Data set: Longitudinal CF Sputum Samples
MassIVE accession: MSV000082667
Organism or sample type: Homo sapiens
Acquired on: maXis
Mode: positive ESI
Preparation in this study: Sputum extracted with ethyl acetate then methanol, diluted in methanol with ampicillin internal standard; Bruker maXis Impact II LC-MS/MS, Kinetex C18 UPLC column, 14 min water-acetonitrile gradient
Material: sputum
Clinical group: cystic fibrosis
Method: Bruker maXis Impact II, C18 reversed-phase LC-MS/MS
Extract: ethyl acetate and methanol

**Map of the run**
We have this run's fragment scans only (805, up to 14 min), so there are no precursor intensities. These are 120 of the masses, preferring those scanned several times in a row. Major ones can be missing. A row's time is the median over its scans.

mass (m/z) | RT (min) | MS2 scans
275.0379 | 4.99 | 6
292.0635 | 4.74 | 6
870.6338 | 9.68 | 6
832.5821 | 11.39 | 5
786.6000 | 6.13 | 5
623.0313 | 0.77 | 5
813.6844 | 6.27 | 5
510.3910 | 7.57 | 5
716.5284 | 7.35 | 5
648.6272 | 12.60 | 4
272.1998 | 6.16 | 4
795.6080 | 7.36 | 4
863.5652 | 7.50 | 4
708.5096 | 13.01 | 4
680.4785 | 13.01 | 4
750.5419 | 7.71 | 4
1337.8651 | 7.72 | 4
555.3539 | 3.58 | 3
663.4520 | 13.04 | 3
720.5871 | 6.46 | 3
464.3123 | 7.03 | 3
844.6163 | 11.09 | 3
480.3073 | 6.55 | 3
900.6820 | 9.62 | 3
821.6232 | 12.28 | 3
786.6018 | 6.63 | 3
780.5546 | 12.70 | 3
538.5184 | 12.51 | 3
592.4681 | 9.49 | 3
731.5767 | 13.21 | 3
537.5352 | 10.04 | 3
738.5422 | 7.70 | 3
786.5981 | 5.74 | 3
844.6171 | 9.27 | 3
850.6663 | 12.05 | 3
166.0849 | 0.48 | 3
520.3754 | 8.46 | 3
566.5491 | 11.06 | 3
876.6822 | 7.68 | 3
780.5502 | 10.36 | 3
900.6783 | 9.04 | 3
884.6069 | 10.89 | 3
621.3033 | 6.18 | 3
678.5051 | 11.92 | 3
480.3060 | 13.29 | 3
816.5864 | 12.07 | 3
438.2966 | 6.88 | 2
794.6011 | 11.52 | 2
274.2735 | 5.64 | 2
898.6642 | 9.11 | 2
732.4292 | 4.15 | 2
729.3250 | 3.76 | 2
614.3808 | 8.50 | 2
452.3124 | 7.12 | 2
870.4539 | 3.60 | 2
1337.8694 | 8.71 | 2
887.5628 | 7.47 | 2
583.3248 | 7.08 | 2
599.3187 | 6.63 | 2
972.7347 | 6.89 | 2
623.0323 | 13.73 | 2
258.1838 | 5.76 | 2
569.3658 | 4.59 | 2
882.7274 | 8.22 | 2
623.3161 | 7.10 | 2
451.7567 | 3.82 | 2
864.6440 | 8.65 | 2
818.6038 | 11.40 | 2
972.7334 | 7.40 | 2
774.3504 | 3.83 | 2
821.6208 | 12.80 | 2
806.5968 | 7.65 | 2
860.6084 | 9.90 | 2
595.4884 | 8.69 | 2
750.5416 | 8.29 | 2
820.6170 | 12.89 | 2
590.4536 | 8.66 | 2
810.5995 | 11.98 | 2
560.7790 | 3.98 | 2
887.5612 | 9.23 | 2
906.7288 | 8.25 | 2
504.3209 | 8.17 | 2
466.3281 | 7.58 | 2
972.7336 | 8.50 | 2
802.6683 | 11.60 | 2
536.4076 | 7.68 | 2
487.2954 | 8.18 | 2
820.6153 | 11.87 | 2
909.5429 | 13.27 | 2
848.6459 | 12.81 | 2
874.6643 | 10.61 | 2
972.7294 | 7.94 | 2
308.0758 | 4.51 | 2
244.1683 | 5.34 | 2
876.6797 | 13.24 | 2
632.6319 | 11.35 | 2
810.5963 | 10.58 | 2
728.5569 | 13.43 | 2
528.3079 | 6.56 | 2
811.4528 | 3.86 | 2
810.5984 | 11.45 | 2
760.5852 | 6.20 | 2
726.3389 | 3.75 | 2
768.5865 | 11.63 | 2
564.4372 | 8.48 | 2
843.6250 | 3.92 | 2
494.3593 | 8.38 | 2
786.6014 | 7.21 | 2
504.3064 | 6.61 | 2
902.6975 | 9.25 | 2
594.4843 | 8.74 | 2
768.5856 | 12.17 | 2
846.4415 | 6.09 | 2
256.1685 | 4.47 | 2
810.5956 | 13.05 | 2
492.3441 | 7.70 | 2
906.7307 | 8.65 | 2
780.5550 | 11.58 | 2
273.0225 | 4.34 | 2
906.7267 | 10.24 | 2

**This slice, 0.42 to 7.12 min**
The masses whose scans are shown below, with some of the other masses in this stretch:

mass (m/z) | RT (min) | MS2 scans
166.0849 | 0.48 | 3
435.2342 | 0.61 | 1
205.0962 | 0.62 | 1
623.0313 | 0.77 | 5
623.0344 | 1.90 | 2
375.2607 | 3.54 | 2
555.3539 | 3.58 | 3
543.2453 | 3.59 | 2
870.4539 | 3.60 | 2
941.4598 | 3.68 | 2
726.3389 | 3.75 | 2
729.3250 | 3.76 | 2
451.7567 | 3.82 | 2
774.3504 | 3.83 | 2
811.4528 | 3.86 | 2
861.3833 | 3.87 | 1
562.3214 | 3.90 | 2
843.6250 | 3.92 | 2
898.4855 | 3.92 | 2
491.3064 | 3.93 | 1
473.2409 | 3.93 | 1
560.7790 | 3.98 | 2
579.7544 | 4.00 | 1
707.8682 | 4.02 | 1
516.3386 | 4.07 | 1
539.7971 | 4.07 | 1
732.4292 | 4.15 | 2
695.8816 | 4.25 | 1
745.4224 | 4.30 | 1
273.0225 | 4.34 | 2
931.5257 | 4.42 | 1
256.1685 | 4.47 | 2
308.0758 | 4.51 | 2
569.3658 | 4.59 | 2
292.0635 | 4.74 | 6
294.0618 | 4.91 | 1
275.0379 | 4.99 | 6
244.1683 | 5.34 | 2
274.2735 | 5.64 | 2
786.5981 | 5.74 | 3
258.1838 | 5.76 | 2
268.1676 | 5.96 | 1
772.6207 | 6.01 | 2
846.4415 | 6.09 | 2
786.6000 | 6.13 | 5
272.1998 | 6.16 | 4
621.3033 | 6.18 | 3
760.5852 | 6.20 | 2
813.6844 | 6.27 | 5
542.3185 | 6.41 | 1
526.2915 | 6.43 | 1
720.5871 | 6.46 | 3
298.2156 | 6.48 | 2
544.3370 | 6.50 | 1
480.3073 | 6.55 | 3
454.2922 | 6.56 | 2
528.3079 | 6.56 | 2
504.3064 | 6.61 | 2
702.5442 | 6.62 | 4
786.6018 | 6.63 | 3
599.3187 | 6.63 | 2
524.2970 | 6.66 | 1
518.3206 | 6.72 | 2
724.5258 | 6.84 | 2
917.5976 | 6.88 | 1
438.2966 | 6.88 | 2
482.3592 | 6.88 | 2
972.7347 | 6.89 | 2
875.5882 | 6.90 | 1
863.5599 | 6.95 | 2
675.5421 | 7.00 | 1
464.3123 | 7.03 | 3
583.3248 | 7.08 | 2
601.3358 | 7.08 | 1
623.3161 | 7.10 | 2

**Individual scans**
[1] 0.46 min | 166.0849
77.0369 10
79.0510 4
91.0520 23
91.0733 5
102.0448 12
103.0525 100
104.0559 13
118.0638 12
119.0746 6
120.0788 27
Ion formula probably C9H12NO2+. A better scan would help confirm this. Much of the strong signal is not assigned to this ion.

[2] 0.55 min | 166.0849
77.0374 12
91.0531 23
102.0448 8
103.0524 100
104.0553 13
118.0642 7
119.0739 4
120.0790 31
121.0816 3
Ion formula probably C9H12NO2+. A better scan would help confirm this. Much of the strong signal is not assigned to this ion.

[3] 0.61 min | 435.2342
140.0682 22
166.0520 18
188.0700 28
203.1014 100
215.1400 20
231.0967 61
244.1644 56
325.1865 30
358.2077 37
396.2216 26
Not annotated.

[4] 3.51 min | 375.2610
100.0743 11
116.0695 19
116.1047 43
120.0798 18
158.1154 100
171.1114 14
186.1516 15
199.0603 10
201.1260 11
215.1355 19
Small ions: 120.0798 C8H10N+, 116.0695 C5H10NO2+. Commonly read as 120.0798 (phenylalanine immonium), though other structures fit.

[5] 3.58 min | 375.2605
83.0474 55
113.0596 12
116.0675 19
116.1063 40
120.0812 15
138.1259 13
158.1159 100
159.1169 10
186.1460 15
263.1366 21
Small ions: 116.1063 C6H14NO+, 113.0596 C6H9O2+.

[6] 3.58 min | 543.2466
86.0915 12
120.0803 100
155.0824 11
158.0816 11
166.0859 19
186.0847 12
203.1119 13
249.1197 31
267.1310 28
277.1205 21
Ion formula probably C27H35N4O8+. A better scan would help confirm this.
Peak formulas, by exact mass:
  277.1205: C19H17O2+
  267.1310: C13H19N2O4+
  203.1119: C7H15N4O3+
  166.0859: C9H12NO2+
  120.0803: C8H10N+

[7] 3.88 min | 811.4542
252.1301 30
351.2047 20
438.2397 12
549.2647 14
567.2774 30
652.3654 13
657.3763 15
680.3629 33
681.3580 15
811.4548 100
Ion formula probably C37H63N8O12+.
Peak formulas, by exact mass:
  811.4548: C37H63N8O12+ (precursor)
  567.2774: C29H43O11+
  351.2047: C22H27N2O2+

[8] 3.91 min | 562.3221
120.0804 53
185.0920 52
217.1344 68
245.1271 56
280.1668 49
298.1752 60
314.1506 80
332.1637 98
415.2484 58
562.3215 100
Likely formula C28H43N5O7 ([M+H]+, ion C28H44N5O7+). Likely class: Polypeptides.
Possible structures for C28H43N5O7 [M+H]+ (probability):
  CCC(C)C(NC(=O)C(CO)NC(=O)C1CCCN1C(=O)C(N)Cc1ccccc1)C(=O)NC(C(=O)O)C(C)C (in silico) 0.07
  CC(C)CC(NC(=O)C(CO)NC(=O)C1CCCN1C(=O)C(N)Cc1ccccc1)C(=O)NC(C(=O)O)C(C)C (in silico) 0.05
  something else 0.88
Peak formulas, by exact mass:
  562.3215: C28H44N5O7+ (precursor)
  415.2484: C26H31N4O+
  314.1506: C19H22O4+•
  298.1752: C14H24N3O4+
  280.1668: C19H22NO+
  245.1271: C14H17N2O2+
  120.0804: C8H10N+

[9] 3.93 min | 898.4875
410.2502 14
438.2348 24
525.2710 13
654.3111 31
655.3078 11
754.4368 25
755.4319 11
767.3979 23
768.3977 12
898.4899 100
Unknown.

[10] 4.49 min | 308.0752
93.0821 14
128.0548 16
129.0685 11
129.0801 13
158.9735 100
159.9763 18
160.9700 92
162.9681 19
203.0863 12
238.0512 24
Not annotated.

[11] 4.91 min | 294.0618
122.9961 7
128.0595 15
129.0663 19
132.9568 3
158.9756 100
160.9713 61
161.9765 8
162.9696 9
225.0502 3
Ion formula probably C16H16Cl2N+. The selected precursor is its M+2 isotope peak.

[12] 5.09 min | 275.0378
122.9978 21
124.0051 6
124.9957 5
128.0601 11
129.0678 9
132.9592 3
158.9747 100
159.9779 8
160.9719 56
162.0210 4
Ion formula probably C16H13Cl2+. Another ion of the same compound would help confirm this.
Peak formulas, by exact mass:
  158.9747: C7H5Cl2+ (loss of C9H8)

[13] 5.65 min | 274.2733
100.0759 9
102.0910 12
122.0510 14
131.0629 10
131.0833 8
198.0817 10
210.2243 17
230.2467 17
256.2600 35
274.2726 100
The ion is C16H36NO2+.

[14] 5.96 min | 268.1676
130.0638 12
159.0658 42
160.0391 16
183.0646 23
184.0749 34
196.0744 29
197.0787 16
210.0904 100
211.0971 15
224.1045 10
Small ions: 130.0638 C9H8N+.

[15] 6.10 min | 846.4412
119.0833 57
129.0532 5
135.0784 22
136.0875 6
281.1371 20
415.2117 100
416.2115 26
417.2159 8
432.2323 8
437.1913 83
Ion formula probably C48H64NO12+. Another ion of the same compound would help confirm this.
Peak formulas, by exact mass:
  437.1913: C26H29O6+
  416.2115: C16H34NO11+
  415.2117: C27H29NO3+•
  281.1371: C15H21O5+
  129.0532: C6H9O3+

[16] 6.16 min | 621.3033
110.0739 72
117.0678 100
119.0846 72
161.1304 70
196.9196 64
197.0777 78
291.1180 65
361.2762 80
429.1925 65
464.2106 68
Ion formula probably C29H50O12P+. A better scan would help confirm this. Much of the strong signal is not assigned to this ion.

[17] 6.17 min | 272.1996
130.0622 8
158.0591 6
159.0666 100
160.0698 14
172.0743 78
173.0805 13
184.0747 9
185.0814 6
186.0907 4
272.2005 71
Tentatively 2-Nonylquinolin-4(1h)-One, CCCCCCCCCc1cc(=O)c2ccccc2[nH]1 (C18H25NO, [M+H]+). Likely class: Quinolines and derivatives.
Possible structures for C18H25NO [M+H]+ (probability):
  2-Nonylquinolin-4(1h)-One, CCCCCCCCCc1cc(=O)c2ccccc2[nH]1 0.63
  3-methyl-2-octyl-1H-quinolin-4-one, CCCCCCCCc1[nH]c2ccccc2c(=O)c1C 0.04
  something else 0.33
Peak formulas, by exact mass:
  272.2005: C18H26NO+ (precursor)
  186.0907: C12H12NO+ (loss of C6H14)
  172.0743: C11H10NO+ (loss of C7H16)
  159.0666: C10H9NO+•
  158.0591: C10H8NO+ (loss of C8H18)

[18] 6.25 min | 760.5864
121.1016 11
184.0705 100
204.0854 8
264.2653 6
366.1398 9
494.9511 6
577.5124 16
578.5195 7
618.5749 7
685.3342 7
The ion is C42H83NO8P+. A better scan would help confirm this.

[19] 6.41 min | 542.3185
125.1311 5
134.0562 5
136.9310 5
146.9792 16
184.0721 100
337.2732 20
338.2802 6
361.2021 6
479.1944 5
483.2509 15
Ion formula probably C26H50NNaO7P+.
Peak formulas, by exact mass:
  337.2732: C21H37O3+
  134.0562: C6H9NNaO+
  125.1311: C9H17+

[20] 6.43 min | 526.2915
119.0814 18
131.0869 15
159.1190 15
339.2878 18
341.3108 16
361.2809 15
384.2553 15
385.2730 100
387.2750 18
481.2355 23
Ion formula probably C27H45NO7P+.

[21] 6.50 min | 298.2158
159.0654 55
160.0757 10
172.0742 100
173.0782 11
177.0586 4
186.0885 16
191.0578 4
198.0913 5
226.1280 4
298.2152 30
Likely formula C20H27NO ([M+H]+, ion C20H28NO+). Likely class: Quinolines and derivatives. A better scan would help confirm this.
Possible structures for C20H27NO [M+H]+ (probability):
  2-[(E)-undec-1-enyl]-1H-quinolin-4-one, CCCCCCCCCC=Cc1cc(O)c2ccccc2n1 0.44
  2-octyl-1-prop-1-enylquinolin-4-one, CC=Cn1c(CCCCCCCC)cc(=O)c2ccccc21 0.03
  something else 0.53
Peak formulas, by exact mass:
  298.2152: C20H28NO+ (precursor)
  172.0742: C11H10NO+ (loss of C9H18)

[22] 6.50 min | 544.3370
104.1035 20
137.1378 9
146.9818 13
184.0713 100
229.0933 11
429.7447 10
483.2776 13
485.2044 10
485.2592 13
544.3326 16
Likely formula C28H50NO7P ([M+H]+, ion C28H51NO7P+). Likely class: Glycerophospholipids.

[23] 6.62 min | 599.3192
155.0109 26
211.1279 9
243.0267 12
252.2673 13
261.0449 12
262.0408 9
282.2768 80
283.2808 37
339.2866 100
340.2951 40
Tentatively the lipid LPI 18:1 (C27H51O12P, [M+H]+). A better scan would help confirm this.
Peak formulas, by exact mass:
  339.2866: C21H39O3+
  243.0267: C13H7O5+

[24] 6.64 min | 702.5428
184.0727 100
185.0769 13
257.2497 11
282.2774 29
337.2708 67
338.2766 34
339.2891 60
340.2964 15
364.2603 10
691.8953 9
Ion formula probably C39H77NO7P+. Likely class: Glycerophospholipids.
Peak formulas, by exact mass:
  340.2964: C24H38N+
  339.2891: C21H39O3+
  337.2708: C21H37O3+
  282.2774: C18H36NO+

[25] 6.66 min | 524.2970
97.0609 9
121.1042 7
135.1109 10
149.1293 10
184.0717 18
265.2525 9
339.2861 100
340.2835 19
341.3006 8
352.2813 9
Likely formula C24H46NO9P ([M+H]+, ion C24H47NO9P+). Likely class: Glycerophospholipids.
Peak formulas, by exact mass:
  352.2813: C21H38NO3+ (loss of C3H9O6P)
  340.2835: C20H38NO3+ (loss of C4H9O6P)
  339.2861: C21H39O3+ (loss of C3H8NO6P)

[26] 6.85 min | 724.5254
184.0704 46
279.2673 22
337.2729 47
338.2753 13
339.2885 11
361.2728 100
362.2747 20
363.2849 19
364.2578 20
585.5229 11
Probably PE O-36:5, C41H74NO7P, as [M+H]+.
Peak formulas, by exact mass:
  585.5229: C39H69O3+ (loss of C2H6NO4P)
  364.2578: C18H39NO4P+
  361.2728: C23H37O3+
  339.2885: C21H39O3+
  337.2729: C21H37O3+
  279.2673: C19H35O+

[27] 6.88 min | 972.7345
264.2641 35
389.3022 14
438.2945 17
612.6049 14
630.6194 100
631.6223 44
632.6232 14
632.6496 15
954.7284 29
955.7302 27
The ion is C54H102NO13+.

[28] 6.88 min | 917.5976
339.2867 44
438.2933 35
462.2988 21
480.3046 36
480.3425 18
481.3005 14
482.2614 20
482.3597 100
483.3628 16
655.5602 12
No confident match or formula.

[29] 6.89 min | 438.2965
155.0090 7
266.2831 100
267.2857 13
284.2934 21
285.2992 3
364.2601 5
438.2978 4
LPE O-16:1, C21H44NO6P, [M+H]+ (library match). Double-bond position and branching are not determined. Compound class: ether lysophosphatidylethanolamine.
Peak formulas, by exact mass:
  438.2978: C21H45NO6P+ (precursor)
  364.2601: C18H39NO4P+ (loss of C3H6O2)
  284.2934: C18H38NO+ (loss of C3H7O5P)
  266.2831: C18H36N+ (loss of C3H9O6P)
  155.0090: C3H8O5P+

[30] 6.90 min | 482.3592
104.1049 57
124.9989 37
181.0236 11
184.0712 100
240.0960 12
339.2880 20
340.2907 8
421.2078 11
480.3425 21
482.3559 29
Ion formula probably C24H53NO6P+. Another ion of the same compound would help confirm this.
Peak formulas, by exact mass:
  482.3559: C24H53NO6P+ (precursor)
  339.2880: C21H39O3+
  124.9989: C2H6O4P+

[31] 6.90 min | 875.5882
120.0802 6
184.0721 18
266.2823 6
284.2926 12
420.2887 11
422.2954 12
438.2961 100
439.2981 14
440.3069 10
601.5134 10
Appears at about the same time as scan 29, and together they fit one molecule, C21H44NO6P, as [M+H]+ there and [2M+H]+ here. That would make the ion C42H89N2O12P2+.
Peak formulas, by exact mass:
  420.2887: C28H38NO2+
  284.2926: C18H38NO+
  266.2823: C18H36N+
  120.0802: C8H10N+

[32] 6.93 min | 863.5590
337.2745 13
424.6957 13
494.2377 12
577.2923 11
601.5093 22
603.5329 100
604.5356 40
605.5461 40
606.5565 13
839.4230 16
Ion formula probably C45H84O13P+.
Peak formulas, by exact mass:
  605.5461: C39H73O4+
  603.5329: C39H71O4+
  577.2923: C24H50O13P+

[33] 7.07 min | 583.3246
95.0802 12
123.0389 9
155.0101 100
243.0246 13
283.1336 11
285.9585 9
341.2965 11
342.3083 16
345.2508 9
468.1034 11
Ion formula probably C32H48NaO8+. A better scan would help confirm this.
Peak formulas, by exact mass:
  243.0246: C11H8NaO5+

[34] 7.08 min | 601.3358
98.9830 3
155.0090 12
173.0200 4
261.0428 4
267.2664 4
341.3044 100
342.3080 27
Tentatively the lipid LPI 18:0 (C27H53O12P, [M+H]+).
Peak formulas, by exact mass:
  341.3044: C21H41O3+
  267.2664: C18H35O+
  155.0090: C3H8O5P+

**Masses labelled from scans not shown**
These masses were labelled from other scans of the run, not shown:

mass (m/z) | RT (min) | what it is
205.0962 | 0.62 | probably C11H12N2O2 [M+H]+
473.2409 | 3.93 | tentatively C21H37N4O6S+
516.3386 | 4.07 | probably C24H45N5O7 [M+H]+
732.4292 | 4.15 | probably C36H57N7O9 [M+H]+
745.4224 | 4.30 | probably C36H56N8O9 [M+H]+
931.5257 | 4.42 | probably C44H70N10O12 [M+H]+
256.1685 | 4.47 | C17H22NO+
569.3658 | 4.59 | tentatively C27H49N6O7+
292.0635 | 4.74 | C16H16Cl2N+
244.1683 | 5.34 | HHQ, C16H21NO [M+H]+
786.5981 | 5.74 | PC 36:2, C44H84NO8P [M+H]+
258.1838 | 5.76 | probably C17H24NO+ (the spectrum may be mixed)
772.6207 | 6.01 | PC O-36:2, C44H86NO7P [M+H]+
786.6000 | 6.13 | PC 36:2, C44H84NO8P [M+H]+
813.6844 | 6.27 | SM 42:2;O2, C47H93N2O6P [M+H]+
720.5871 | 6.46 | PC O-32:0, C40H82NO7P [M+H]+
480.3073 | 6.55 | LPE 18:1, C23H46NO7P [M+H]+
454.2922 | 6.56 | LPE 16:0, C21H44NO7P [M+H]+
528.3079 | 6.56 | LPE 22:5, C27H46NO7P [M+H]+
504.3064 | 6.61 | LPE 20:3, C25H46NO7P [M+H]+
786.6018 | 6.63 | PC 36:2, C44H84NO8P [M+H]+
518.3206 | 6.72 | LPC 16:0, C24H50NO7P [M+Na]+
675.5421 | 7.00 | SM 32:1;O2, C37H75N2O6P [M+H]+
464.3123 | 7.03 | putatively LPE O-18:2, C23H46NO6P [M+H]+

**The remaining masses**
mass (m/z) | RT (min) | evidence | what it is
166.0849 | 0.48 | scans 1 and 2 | tentatively C9H12NO2+ (the spectrum may be mixed)
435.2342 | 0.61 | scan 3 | unknown
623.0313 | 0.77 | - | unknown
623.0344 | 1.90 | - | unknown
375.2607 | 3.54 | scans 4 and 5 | unknown
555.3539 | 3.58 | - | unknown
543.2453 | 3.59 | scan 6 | tentatively C27H35N4O8+
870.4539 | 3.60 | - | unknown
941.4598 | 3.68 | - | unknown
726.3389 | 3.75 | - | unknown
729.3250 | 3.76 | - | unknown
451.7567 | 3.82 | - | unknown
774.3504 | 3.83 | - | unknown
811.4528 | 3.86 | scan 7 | tentatively C37H63N8O12+
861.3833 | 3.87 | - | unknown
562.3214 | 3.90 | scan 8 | probably C28H43N5O7 [M+H]+
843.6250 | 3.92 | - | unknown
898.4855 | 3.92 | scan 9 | unknown
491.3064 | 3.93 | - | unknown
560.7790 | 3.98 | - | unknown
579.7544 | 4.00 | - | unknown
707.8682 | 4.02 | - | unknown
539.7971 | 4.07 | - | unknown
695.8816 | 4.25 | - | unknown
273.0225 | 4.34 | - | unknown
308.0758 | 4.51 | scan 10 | unknown
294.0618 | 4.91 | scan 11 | perhaps an isotope peak of C16H16Cl2N+
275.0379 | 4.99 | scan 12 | tentatively C16H13Cl2+
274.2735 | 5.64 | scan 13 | probably C16H36NO2+
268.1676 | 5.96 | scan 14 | unknown
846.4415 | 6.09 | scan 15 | tentatively C48H64NO12+
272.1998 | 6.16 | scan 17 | tentatively 2-Nonylquinolin-4(1h)-One, C18H25NO [M+H]+
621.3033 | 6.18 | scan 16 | tentatively C29H50O12P+ (the spectrum may be mixed)
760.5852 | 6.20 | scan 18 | probably C42H83NO8P+
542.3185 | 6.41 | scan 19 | tentatively C26H50NNaO7P+
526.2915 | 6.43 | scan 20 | tentatively C27H45NO7P+
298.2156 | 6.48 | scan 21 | probably C20H27NO [M+H]+
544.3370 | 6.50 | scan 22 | probably C28H50NO7P [M+H]+
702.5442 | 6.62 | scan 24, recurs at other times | tentatively C39H77NO7P+ (perhaps background, or a peak's tail)
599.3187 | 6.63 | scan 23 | tentatively LPI 18:1, C27H51O12P [M+H]+
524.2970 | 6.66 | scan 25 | probably C24H46NO9P [M+H]+
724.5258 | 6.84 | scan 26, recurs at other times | likely PE O-36:5, C41H74NO7P [M+H]+ (perhaps background, or a peak's tail)
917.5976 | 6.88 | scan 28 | unknown
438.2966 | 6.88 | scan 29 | putatively LPE O-16:1, C21H44NO6P [M+H]+
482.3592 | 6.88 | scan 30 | tentatively C24H53NO6P+
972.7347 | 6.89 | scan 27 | probably C54H102NO13+
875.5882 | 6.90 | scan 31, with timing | probably [2M+H]+ of the molecule that gives 438.2966 (putatively LPE O-16:1)
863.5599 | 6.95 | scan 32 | tentatively C45H84O13P+
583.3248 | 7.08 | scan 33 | tentatively C32H48NaO8+
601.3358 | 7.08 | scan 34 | tentatively LPI 18:0, C27H53O12P [M+H]+
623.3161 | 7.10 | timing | probably [M+Na]+ of the molecule that gives 601.3358 (tentatively LPI 18:0)

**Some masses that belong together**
- At 6.88 min, 2 masses probably come from one molecule, putatively LPE O-16:1 (C21H44NO6P): 438.2966 [M+H]+ and 875.5882 [2M+H]+.
- At 7.08 min, 2 masses probably come from one molecule, tentatively LPI 18:0 (C27H53O12P): 601.3358 [M+H]+ and 623.3161 [M+Na]+.